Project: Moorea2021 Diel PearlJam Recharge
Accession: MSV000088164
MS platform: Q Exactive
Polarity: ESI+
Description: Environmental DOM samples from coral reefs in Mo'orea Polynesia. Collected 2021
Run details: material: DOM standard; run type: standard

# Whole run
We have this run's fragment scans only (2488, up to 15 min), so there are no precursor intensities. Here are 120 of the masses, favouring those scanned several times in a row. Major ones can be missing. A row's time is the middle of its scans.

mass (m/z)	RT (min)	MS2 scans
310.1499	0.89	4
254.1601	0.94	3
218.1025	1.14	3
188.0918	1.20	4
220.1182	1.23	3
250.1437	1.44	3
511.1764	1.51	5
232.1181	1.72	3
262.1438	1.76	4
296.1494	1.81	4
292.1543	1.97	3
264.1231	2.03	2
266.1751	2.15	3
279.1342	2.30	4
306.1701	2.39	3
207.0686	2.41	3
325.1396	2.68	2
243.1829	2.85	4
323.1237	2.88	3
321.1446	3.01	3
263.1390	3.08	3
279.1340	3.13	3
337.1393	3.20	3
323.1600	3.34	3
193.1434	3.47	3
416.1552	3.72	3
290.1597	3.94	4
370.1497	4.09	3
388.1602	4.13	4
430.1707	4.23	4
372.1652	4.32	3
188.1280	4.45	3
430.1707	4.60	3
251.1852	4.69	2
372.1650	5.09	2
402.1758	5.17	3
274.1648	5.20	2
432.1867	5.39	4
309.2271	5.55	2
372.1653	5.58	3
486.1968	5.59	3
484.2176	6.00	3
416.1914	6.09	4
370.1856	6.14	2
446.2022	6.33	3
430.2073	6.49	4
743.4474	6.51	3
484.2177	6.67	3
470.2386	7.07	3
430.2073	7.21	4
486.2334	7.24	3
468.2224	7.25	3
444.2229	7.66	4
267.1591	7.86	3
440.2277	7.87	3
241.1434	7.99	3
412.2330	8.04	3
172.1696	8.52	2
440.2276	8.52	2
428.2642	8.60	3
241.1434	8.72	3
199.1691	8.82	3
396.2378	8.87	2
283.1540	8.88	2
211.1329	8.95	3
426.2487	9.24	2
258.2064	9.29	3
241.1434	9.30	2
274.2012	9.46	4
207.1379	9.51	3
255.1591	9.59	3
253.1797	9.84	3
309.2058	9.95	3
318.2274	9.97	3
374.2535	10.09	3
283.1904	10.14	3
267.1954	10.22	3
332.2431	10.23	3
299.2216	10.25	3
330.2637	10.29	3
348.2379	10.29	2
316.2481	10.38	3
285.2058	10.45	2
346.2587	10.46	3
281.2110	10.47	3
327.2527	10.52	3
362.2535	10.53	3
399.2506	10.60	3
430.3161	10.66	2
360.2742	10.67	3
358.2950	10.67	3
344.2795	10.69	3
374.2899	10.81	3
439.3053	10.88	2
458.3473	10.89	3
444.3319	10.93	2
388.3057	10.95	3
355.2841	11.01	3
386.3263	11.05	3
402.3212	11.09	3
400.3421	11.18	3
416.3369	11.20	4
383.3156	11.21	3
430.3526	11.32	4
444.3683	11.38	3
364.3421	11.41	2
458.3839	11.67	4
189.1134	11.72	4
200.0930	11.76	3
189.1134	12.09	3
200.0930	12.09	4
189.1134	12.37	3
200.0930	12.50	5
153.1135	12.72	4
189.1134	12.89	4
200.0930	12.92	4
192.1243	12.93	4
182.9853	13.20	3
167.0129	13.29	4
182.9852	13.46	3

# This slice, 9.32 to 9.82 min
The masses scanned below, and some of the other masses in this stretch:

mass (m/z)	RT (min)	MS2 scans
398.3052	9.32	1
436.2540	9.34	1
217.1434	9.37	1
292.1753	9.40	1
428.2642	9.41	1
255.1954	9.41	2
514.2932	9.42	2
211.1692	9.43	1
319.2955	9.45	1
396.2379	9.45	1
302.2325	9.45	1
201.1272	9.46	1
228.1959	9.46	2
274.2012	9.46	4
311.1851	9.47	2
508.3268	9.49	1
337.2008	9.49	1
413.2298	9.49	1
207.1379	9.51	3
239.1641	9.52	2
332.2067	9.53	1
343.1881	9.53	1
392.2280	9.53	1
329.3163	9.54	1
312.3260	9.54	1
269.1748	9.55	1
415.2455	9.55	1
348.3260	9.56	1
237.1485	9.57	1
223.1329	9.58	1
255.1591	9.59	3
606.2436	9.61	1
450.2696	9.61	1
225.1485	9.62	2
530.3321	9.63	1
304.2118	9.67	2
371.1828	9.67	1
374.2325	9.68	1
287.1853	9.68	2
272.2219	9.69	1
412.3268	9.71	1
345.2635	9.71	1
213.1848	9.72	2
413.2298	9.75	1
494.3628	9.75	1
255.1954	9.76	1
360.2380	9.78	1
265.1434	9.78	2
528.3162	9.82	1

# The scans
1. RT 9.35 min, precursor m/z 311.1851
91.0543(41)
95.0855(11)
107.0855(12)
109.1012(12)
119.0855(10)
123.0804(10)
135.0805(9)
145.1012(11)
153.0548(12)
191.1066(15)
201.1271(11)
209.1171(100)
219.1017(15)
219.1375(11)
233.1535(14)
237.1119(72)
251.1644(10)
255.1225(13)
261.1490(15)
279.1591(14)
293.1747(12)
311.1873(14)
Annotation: Composition C17H27O5+; not identified further. Estimated probability 0.95.
Peaks:
- 91.0543 = C7H7+
- 95.0855 = C7H11+
- 107.0855 = C8H11+
- 109.1012 = C8H13+
- 119.0855 = C9H11+
- 123.0804 = C8H11O+
- 135.0805 = C9H11O+
- 145.1012 = C11H13+
- 153.0548 = C8H9O3+
- 191.1066 = C12H15O2+
- 201.1271 = C14H17O+
- 209.1171 = C12H17O3+
- 219.1375 = C14H19O2+ loss of C3H8O3
- 233.1535 = C15H21O2+ loss of C2H6O3
- 237.1119 = C13H17O4+ loss of C4H10O
- 251.1644 = C15H23O3+ loss of C2H4O2
- 255.1225 = C13H19O5+ loss of C4H8
- 261.1490 = C16H21O3+
- 279.1591 = C16H23O4+ loss of CH4O
- 293.1747 = C17H25O4+ loss of H2O
- 311.1873 = precursor

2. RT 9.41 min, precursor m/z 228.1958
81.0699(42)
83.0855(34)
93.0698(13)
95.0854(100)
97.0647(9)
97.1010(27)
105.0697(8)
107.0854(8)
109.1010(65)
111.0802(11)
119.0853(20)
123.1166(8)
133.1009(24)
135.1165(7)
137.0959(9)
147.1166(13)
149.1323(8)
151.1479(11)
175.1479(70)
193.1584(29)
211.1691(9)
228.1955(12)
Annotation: Composition C13H26NO2+; not identified further. Estimated probability 1.00. Class: Fatty Acyls.
Peaks:
- 81.0699 = C6H9+
- 83.0855 = C6H11+
- 93.0698 = C7H9+
- 95.0854 = C7H11+
- 97.0647 = C6H9O+
- 97.1010 = C7H13+
- 105.0697 = C8H9+
- 107.0854 = C8H11+
- 109.1010 = C8H13+
- 111.0802 = C7H11O+
- 119.0853 = C9H11+
- 123.1166 = C9H15+
- 133.1009 = C10H13+
- 135.1165 = C10H15+
- 147.1166 = C11H15+
- 149.1323 = C11H17+
- 151.1479 = C11H19+ loss of C2H7NO2
- 175.1479 = C13H19+ loss of 2 H2O + NH3
- 193.1584 = C13H21O+ loss of H2O + NH3
- 211.1691 = C13H23O2+ loss of NH3
- 228.1955 = precursor

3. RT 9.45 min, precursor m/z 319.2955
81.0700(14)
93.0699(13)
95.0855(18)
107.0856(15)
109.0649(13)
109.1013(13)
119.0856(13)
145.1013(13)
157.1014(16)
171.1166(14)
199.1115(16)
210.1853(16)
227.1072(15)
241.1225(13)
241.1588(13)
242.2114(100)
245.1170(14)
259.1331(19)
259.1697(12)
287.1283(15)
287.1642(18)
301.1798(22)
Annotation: Fragments with one fitting formula: 119.0856 C9H11+, 109.1013 C8H13+, 109.0649 C7H9O+, 107.0856 C8H11+, 95.0855 C7H11+, 93.0699 C7H9+, 81.0700 C6H9+. No formula scored well. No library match.

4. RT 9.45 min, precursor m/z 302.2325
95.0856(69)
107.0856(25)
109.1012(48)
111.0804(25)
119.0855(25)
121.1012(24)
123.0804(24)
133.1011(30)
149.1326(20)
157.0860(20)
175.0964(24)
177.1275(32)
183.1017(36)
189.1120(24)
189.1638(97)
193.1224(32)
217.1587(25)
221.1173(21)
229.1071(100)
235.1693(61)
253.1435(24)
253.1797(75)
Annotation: Ion C16H32NO4+, likely [M+NH4]+ of C16H28O4; structure open. Estimated probability 0.99.
Peaks:
- 95.0856 = C7H11+
- 107.0856 = C8H11+
- 109.1012 = C8H13+
- 111.0804 = C7H11O+
- 119.0855 = C9H11+
- 121.1012 = C9H13+
- 123.0804 = C8H11O+
- 133.1011 = C10H13+
- 149.1326 = C11H17+
- 157.0860 = C8H13O3+
- 175.0964 = C8H15O4+
- 189.1120 = C9H17O4+
- 189.1638 = C14H21+
- 217.1587 = C15H21O+
- 235.1693 = C15H23O2+
- 253.1797 = C15H25O3+

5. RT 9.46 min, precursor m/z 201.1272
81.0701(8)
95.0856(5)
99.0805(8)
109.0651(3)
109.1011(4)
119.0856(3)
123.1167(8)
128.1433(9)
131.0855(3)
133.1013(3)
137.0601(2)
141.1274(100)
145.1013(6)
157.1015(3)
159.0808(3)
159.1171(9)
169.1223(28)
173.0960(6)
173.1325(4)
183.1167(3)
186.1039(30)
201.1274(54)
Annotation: Composition C14H17O+; not identified further.

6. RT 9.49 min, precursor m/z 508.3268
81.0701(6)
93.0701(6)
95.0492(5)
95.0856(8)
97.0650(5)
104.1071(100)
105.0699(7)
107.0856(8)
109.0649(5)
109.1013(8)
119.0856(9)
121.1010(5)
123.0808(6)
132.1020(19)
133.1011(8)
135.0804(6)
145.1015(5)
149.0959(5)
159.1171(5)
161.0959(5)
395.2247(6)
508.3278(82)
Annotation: Best ion formula, uncertain: C28H46NO7+. A better scan would help confirm this. Estimated probability 0.90.
Peaks:
- 81.0701 = C6H9+
- 93.0701 = C7H9+
- 95.0492 = C6H7O+
- 95.0856 = C7H11+
- 97.0650 = C6H9O+
- 104.1071 = C5H14NO+
- 105.0699 = C8H9+
- 107.0856 = C8H11+
- 109.0649 = C7H9O+
- 109.1013 = C8H13+
- 119.0856 = C9H11+
- 121.1010 = C9H13+
- 123.0808 = C8H11O+
- 132.1020 = C6H14NO2+
- 133.1011 = C10H13+
- 135.0804 = C9H11O+
- 145.1015 = C11H13+
- 149.0959 = C10H13O+
- 159.1171 = C12H15+
- 161.0959 = C11H13O+
- 508.3278 = precursor

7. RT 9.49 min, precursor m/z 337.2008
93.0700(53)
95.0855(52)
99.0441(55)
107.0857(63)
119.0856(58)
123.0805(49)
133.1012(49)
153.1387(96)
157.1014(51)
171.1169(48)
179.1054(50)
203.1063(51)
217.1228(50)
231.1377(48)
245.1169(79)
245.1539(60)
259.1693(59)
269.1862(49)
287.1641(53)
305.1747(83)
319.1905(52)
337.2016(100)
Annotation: Best ion formula, uncertain: C19H29O5+. Estimated probability 0.54.
Peaks:
- 93.0700 = C7H9+
- 95.0855 = C7H11+
- 99.0441 = C5H7O2+
- 107.0857 = C8H11+
- 119.0856 = C9H11+
- 123.0805 = C8H11O+
- 133.1012 = C10H13+
- 157.1014 = C12H13+
- 171.1169 = C13H15+
- 203.1063 = C13H15O2+
- 217.1228 = C14H17O2+
- 231.1377 = C15H19O2+
- 245.1539 = C16H21O2+ loss of C3H8O3
- 259.1693 = C17H23O2+ loss of C2H6O3
- 287.1641 = C18H23O3+
- 305.1747 = C18H25O4+ loss of CH4O
- 319.1905 = C19H27O4+ loss of H2O
- 337.2016 = precursor

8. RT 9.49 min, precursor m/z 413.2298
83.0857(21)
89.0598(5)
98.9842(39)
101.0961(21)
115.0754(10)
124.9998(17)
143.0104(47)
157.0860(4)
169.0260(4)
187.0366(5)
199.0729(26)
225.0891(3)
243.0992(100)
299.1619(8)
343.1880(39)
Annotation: Ion C18H38O8P+, likely [M+H]+ of C18H37O8P; structure open. Estimated probability 0.87. Class: Organic phosphoric acids and derivatives.
Peaks:
- 83.0857 = C6H11+
- 89.0598 = C4H9O2+
- 98.9842 = H4O4P+
- 101.0961 = C6H13O+
- 115.0754 = C6H11O2+
- 124.9998 = C2H6O4P+
- 143.0104 = C2H8O5P+
- 169.0260 = C4H10O5P+
- 187.0366 = C4H12O6P+
- 199.0729 = C6H16O5P+
- 243.0992 = C8H20O6P+
- 299.1619 = C12H28O6P+
- 343.1880 = C14H32O7P+ loss of C4H6O
Ranked candidates for C18H37O8P [M+H]+:
- bis(2-butoxyethyl) 2-(4-oxobutoxy)ethyl phosphate, CCCCOCCOP(=O)(OCCOCCCC)OCCOCCCC=O 0.07
- CCCCOCCOP(=O)(OCCOCCCC)OCCOCCC(C)=O (in silico) 0.07
- not listed 0.86

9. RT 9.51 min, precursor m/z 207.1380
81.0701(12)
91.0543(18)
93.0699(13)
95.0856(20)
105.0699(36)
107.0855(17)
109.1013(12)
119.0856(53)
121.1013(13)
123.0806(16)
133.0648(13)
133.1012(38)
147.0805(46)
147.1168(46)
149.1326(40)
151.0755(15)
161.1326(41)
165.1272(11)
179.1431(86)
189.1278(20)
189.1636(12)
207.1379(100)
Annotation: Composition C13H19O2+; not identified further. Estimated probability 1.00.
Peaks:
- 81.0701 = C6H9+
- 91.0543 = C7H7+
- 93.0699 = C7H9+
- 95.0856 = C7H11+
- 105.0699 = C8H9+
- 107.0855 = C8H11+
- 109.1013 = C8H13+ loss of C5H6O2
- 119.0856 = C9H11+ loss of C4H8O2
- 121.1013 = C9H13+ loss of C4H6O2
- 123.0806 = C8H11O+ loss of C5H8O
- 133.0648 = C9H9O+ loss of C4H10O
- 133.1012 = C10H13+ loss of C3H6O2
- 147.0805 = C10H11O+ loss of C3H8O
- 147.1168 = C11H15+ loss of C2H4O2
- 149.1326 = C11H17+ loss of C2H2O2
- 151.0755 = C9H11O2+ loss of C4H8
- 161.1326 = C12H17+ loss of CH2O2
- 165.1272 = C11H17O+ loss of C2H2O
- 179.1431 = C12H19O+ loss of CO
- 189.1278 = C13H17O+ loss of H2O
- 207.1379 = precursor

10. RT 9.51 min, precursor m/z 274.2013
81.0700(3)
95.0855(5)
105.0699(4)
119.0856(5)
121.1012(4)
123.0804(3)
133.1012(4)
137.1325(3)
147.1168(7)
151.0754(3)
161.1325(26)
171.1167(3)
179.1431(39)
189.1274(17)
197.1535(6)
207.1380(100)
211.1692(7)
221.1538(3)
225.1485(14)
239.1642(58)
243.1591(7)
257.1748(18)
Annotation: Composition C14H28NO4+; not identified further. Estimated probability 1.00.
Peaks:
- 95.0855 = C7H11+
- 119.0856 = C9H11+
- 147.1168 = C11H15+
- 161.1325 = C12H17+
- 179.1431 = C12H19O+
- 189.1274 = C13H17O+
- 197.1535 = C12H21O2+ loss of C2H7NO2
- 207.1380 = C13H19O2+
- 211.1692 = C13H23O2+ loss of CH5NO2
- 225.1485 = C13H21O3+
- 239.1642 = C14H23O3+ loss of H2O + NH3
- 243.1591 = C13H23O4+ loss of CH5N
- 257.1748 = C14H25O4+ loss of NH3

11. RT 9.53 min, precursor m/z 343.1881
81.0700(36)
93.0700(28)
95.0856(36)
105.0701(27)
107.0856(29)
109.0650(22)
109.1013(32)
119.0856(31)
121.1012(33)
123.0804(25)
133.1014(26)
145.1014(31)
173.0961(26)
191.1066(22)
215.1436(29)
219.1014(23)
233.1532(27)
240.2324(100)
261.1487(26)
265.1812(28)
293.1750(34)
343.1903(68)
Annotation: Fragments with one fitting formula: 145.1014 C11H13+, 133.1014 C10H13+, 123.0804 C8H11O+, 121.1012 C9H13+, 119.0856 C9H11+, 109.1013 C8H13+, 109.0650 C7H9O+, 107.0856 C8H11+, 105.0701 C8H9+, 95.0856 C7H11+, 93.0700 C7H9+, 81.0700 C6H9+. No formula scored well. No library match.

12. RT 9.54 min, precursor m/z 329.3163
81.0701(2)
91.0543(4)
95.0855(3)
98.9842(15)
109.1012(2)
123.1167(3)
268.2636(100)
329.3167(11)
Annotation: Likely N,N-dimethyl-3-(tetradecanoylamino)propan-1-amine oxide, CCCCCCCCCCCCCC(=O)NCCC[N+](C)(C)[O-] or a close isomer (C19H40N2O2, [M+H]+). Estimated probability 0.76.
Peaks:
- 268.2636 = C17H34NO+ loss of C2H7NO
- 329.3167 = precursor

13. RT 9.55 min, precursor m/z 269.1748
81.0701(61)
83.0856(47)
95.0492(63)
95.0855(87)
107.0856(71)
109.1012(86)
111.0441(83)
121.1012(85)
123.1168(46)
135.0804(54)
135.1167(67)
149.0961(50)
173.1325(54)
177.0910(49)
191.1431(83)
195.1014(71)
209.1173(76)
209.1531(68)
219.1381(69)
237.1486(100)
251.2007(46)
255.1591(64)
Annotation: Composition C15H25O4+; not identified further. Estimated probability 1.00.
Peaks:
- 81.0701 = C6H9+
- 83.0856 = C6H11+
- 95.0492 = C6H7O+
- 95.0855 = C7H11+
- 107.0856 = C8H11+
- 109.1012 = C8H13+
- 111.0441 = C6H7O2+
- 121.1012 = C9H13+
- 123.1168 = C9H15+
- 135.0804 = C9H11O+
- 135.1167 = C10H15+
- 149.0961 = C10H13O+
- 173.1325 = C13H17+
- 191.1431 = C13H19O+ loss of C2H6O3
- 195.1014 = C11H15O3+ loss of C4H10O
- 209.1173 = C12H17O3+ loss of C3H8O
- 209.1531 = C13H21O2+ loss of C2H4O2
- 219.1381 = C14H19O2+
- 237.1486 = C14H21O3+ loss of CH4O
- 255.1591 = C14H23O4+ loss of CH2

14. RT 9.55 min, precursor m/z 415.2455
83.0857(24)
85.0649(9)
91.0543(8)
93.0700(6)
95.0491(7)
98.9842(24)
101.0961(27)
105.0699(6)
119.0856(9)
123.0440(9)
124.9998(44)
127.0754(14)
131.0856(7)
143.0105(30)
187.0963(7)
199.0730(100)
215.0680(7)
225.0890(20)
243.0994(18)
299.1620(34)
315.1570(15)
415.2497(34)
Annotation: Likely bis(2-butoxyethyl) 2-(3-hydroxybutoxy)ethyl phosphate, CCCCOCCOP(=O)(OCCOCCCC)OCCOCCC(C)O or a close isomer (C18H39O8P, [M+H]+). Estimated probability 0.79. Class: Organic phosphoric acids and derivatives.
Peaks:
- 83.0857 = C6H11+
- 85.0649 = C5H9O+
- 91.0543 = C7H7+
- 93.0700 = C7H9+
- 95.0491 = C6H7O+
- 98.9842 = H4O4P+
- 101.0961 = C6H13O+
- 105.0699 = C8H9+
- 119.0856 = C9H11+
- 123.0440 = C7H7O2+
- 124.9998 = C2H6O4P+
- 127.0754 = C7H11O2+
- 131.0856 = C10H11+
- 143.0105 = C2H8O5P+
- 187.0963 = C9H15O4+
- 199.0730 = C6H16O5P+
- 215.0680 = C6H16O6P+
- 225.0890 = C8H18O5P+
- 243.0994 = C8H20O6P+
- 299.1620 = C12H28O6P+
- 315.1570 = C12H28O7P+
- 415.2497 = precursor

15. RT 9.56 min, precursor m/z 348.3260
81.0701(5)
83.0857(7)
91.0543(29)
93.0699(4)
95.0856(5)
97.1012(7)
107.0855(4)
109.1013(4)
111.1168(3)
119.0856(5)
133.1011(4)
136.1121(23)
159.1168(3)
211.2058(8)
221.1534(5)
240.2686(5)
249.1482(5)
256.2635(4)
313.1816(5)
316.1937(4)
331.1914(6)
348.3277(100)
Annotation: Best ion formula, uncertain: C23H42NO+. The call may need more than this one scan. Estimated probability 0.61.
Peaks:
- 81.0701 = C6H9+
- 83.0857 = C6H11+
- 91.0543 = C7H7+
- 93.0699 = C7H9+
- 95.0856 = C7H11+
- 97.1012 = C7H13+
- 107.0855 = C8H11+
- 109.1013 = C8H13+
- 111.1168 = C8H15+
- 119.0856 = C9H11+
- 133.1011 = C10H13+
- 136.1121 = C9H14N+
- 159.1168 = C12H15+
- 211.2058 = C14H27O+
- 240.2686 = C16H34N+
- 256.2635 = C16H34NO+ loss of C7H8
- 348.3277 = precursor

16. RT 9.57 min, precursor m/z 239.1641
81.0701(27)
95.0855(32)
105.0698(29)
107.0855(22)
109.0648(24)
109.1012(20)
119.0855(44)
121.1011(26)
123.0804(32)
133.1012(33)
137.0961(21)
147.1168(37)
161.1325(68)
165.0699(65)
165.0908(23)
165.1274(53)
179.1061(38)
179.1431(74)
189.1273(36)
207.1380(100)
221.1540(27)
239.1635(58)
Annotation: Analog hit: Methyl jasmonate | CCC=CCC1C(=O)CCC1CC(=O)OC | [M+H]+ | delta +14.0157 | +CH2. Formula C14H22O3, [M+H]+. Treat the relationship as a lead only.
Peaks:
- 81.0701 = C6H9+
- 95.0855 = C7H11+
- 105.0698 = C8H9+
- 107.0855 = C8H11+
- 109.0648 = C7H9O+
- 109.1012 = C8H13+
- 119.0855 = C9H11+
- 121.1011 = C9H13+
- 123.0804 = C8H11O+
- 133.1012 = C10H13+
- 137.0961 = C9H13O+
- 147.1168 = C11H15+ loss of C3H8O3
- 161.1325 = C12H17+ loss of C2H6O3
- 165.0908 = C10H13O2+ loss of C4H10O
- 165.1274 = C11H17O+ loss of C3H6O2
- 179.1061 = C11H15O2+ loss of C3H8O
- 179.1431 = C12H19O+ loss of C2H4O2
- 189.1273 = C13H17O+
- 207.1380 = C13H19O2+ loss of CH4O
- 221.1540 = C14H21O2+ loss of H2O
- 239.1635 = precursor

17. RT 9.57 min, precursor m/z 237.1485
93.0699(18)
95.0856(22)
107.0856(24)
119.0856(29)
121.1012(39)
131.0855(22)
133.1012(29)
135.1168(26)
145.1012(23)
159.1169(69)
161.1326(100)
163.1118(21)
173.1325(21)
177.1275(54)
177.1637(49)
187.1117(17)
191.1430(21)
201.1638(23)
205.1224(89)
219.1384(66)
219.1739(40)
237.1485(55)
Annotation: Composition C14H21O3+; not identified further. Estimated probability 1.00.
Peaks:
- 93.0699 = C7H9+
- 95.0856 = C7H11+
- 107.0856 = C8H11+
- 119.0856 = C9H11+
- 121.1012 = C9H13+
- 131.0855 = C10H11+
- 133.1012 = C10H13+
- 135.1168 = C10H15+
- 145.1012 = C11H13+ loss of C3H8O3
- 159.1169 = C12H15+ loss of C2H6O3
- 161.1326 = C12H17+ loss of C2H4O3
- 163.1118 = C11H15O+ loss of C3H6O2
- 173.1325 = C13H17+ loss of CH2O2 + H2O
- 177.1275 = C12H17O+ loss of C2H4O2
- 187.1117 = C13H15O+
- 191.1430 = C13H19O+ loss of CH2O2
- 205.1224 = C13H17O2+ loss of CH4O
- 219.1384 = C14H19O2+ loss of H2O
- 237.1485 = precursor

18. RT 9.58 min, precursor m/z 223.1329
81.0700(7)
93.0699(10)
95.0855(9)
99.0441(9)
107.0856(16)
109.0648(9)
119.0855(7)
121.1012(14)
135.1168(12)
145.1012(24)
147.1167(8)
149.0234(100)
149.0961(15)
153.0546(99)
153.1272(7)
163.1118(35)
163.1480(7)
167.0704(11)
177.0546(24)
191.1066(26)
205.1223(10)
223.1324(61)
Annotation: Composition C13H19O3+; not identified further. Estimated probability 1.00.
Peaks:
- 81.0700 = C6H9+
- 93.0699 = C7H9+
- 95.0855 = C7H11+
- 99.0441 = C5H7O2+
- 107.0856 = C8H11+
- 109.0648 = C7H9O+
- 119.0855 = C9H11+
- 121.1012 = C9H13+
- 135.1168 = C10H15+ loss of C3H4O3
- 145.1012 = C11H13+ loss of C2H6O3
- 147.1167 = C11H15+ loss of C2H4O3
- 149.0961 = C10H13O+ loss of C3H6O2
- 153.0546 = C8H9O3+ loss of C5H10
- 153.1272 = C10H17O+ loss of C3H2O2
- 163.1118 = C11H15O+ loss of C2H4O2
- 167.0704 = C9H11O3+ loss of C4H8
- 191.1066 = C12H15O2+ loss of CH4O
- 205.1223 = C13H17O2+ loss of H2O
- 223.1324 = precursor

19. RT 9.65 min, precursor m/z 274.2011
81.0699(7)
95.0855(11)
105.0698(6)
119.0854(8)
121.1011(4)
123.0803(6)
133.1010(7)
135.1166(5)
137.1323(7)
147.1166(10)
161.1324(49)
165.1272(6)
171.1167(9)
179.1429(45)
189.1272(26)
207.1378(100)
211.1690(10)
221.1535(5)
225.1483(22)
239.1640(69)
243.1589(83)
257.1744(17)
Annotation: Composition C14H28NO4+; not identified further. Estimated probability 1.00.
Peaks:
- 81.0699 = C6H9+
- 95.0855 = C7H11+
- 105.0698 = C8H9+
- 119.0854 = C9H11+
- 121.1011 = C9H13+
- 123.0803 = C8H11O+
- 133.1010 = C10H13+
- 135.1166 = C10H15+
- 137.1323 = C10H17+
- 147.1166 = C11H15+
- 161.1324 = C12H17+
- 165.1272 = C11H17O+
- 171.1167 = C13H15+
- 179.1429 = C12H19O+
- 189.1272 = C13H17O+
- 207.1378 = C13H19O2+
- 211.1690 = C13H23O2+ loss of CH5NO2
- 221.1535 = C14H21O2+ loss of 2 H2O + NH3
- 225.1483 = C13H21O3+
- 239.1640 = C14H23O3+ loss of H2O + NH3
- 243.1589 = C13H23O4+ loss of CH5N
- 257.1744 = C14H25O4+ loss of NH3

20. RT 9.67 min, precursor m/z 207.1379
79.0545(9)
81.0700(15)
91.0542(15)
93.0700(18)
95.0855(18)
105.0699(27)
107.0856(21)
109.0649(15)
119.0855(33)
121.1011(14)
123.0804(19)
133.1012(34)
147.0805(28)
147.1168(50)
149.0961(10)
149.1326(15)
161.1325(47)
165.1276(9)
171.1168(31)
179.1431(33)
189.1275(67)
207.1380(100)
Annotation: Composition C13H19O2+; not identified further. Estimated probability 1.00.
Peaks:
- 79.0545 = C6H7+
- 81.0700 = C6H9+
- 91.0542 = C7H7+
- 93.0700 = C7H9+
- 95.0855 = C7H11+
- 105.0699 = C8H9+
- 107.0856 = C8H11+
- 109.0649 = C7H9O+ loss of C6H10O
- 119.0855 = C9H11+ loss of C4H8O2
- 121.1011 = C9H13+ loss of C4H6O2
- 123.0804 = C8H11O+ loss of C5H8O
- 133.1012 = C10H13+ loss of C3H6O2
- 147.0805 = C10H11O+ loss of C3H8O
- 147.1168 = C11H15+ loss of C2H4O2
- 149.0961 = C10H13O+ loss of C3H6O
- 149.1326 = C11H17+ loss of C2H2O2
- 161.1325 = C12H17+ loss of CH2O2
- 165.1276 = C11H17O+ loss of C2H2O
- 171.1168 = C13H15+ loss of 2 H2O
- 179.1431 = C12H19O+ loss of CO
- 189.1275 = C13H17O+ loss of H2O
- 207.1380 = precursor

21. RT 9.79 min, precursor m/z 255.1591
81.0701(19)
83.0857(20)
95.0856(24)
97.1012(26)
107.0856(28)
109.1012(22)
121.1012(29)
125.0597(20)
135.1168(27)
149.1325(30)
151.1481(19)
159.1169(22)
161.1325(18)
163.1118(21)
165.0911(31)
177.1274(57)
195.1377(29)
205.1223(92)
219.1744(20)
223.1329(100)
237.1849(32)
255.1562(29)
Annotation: Ion C14H23O4+, likely [M+H]+ of C14H22O4; structure open. Estimated probability 0.95.
Peaks:
- 81.0701 = C6H9+
- 83.0857 = C6H11+
- 95.0856 = C7H11+
- 97.1012 = C7H13+
- 107.0856 = C8H11+
- 109.1012 = C8H13+
- 121.1012 = C9H13+
- 125.0597 = C7H9O2+
- 135.1168 = C10H15+
- 149.1325 = C11H17+
- 151.1481 = C11H19+
- 159.1169 = C12H15+
- 161.1325 = C12H17+ loss of C2H6O4
- 163.1118 = C11H15O+ loss of C3H8O3
- 165.0911 = C10H13O2+ loss of C4H10O2
- 177.1274 = C12H17O+ loss of C2H6O3
- 195.1377 = C12H19O2+ loss of C2H4O2
- 205.1223 = C13H17O2+
- 223.1329 = C13H19O3+ loss of CH4O
- 255.1562 = precursor

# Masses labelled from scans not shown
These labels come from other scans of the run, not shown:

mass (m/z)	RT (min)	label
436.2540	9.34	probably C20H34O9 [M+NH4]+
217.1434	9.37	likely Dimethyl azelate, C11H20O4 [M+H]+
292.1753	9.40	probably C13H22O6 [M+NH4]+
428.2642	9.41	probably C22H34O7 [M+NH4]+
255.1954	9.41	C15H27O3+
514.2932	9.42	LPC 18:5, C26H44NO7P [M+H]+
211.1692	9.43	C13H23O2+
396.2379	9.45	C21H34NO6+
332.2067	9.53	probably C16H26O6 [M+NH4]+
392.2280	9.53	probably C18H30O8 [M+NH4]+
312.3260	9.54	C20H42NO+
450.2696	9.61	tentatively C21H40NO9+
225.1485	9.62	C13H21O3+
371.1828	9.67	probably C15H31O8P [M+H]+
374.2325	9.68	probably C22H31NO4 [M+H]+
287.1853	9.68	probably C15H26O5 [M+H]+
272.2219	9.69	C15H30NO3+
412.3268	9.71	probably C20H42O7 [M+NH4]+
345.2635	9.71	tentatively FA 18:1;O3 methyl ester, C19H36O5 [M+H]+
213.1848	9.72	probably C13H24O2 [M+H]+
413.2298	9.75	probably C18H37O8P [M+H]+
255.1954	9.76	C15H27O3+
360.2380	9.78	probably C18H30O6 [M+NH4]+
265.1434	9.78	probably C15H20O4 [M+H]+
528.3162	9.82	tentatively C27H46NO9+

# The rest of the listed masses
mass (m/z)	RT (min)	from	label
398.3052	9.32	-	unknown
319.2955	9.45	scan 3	unknown
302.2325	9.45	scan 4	probably C16H28O4 [M+NH4]+
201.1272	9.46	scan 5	probably C14H17O+
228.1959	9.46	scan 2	C13H26NO2+
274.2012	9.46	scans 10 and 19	C14H28NO4+
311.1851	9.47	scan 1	C17H27O5+
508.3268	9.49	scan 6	tentatively C28H46NO7+
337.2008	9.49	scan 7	tentatively C19H29O5+
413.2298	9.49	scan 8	probably C18H37O8P [M+H]+
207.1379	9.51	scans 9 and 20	C13H19O2+
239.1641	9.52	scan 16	probably C14H22O3 [M+H]+
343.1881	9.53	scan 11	unknown
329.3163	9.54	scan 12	likely N,N-dimethyl-3-(tetradecanoylamino)propan-1-amine oxide or an isomer, C19H40N2O2 [M+H]+, usually a lab contaminant
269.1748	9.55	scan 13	C15H25O4+
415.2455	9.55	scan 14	likely bis(2-butoxyethyl) 2-(3-hydroxybutoxy)ethyl phosphate or an isomer, C18H39O8P [M+H]+, usually a lab contaminant
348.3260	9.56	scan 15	tentatively C23H42NO+
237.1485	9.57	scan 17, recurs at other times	C14H21O3+ (perhaps background, or a peak's tail)
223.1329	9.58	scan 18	C13H19O3+
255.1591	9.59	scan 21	probably C14H22O4 [M+H]+
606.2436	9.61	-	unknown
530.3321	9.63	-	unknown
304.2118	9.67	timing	probably [M+NH4]+ of the molecule that gives 287.1853 (C15H26O5)
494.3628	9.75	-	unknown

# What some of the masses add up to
- At 9.68 min, 2 masses probably come from one molecule, C15H26O5: 287.1853 [M+H]+ and 304.2118 [M+NH4]+.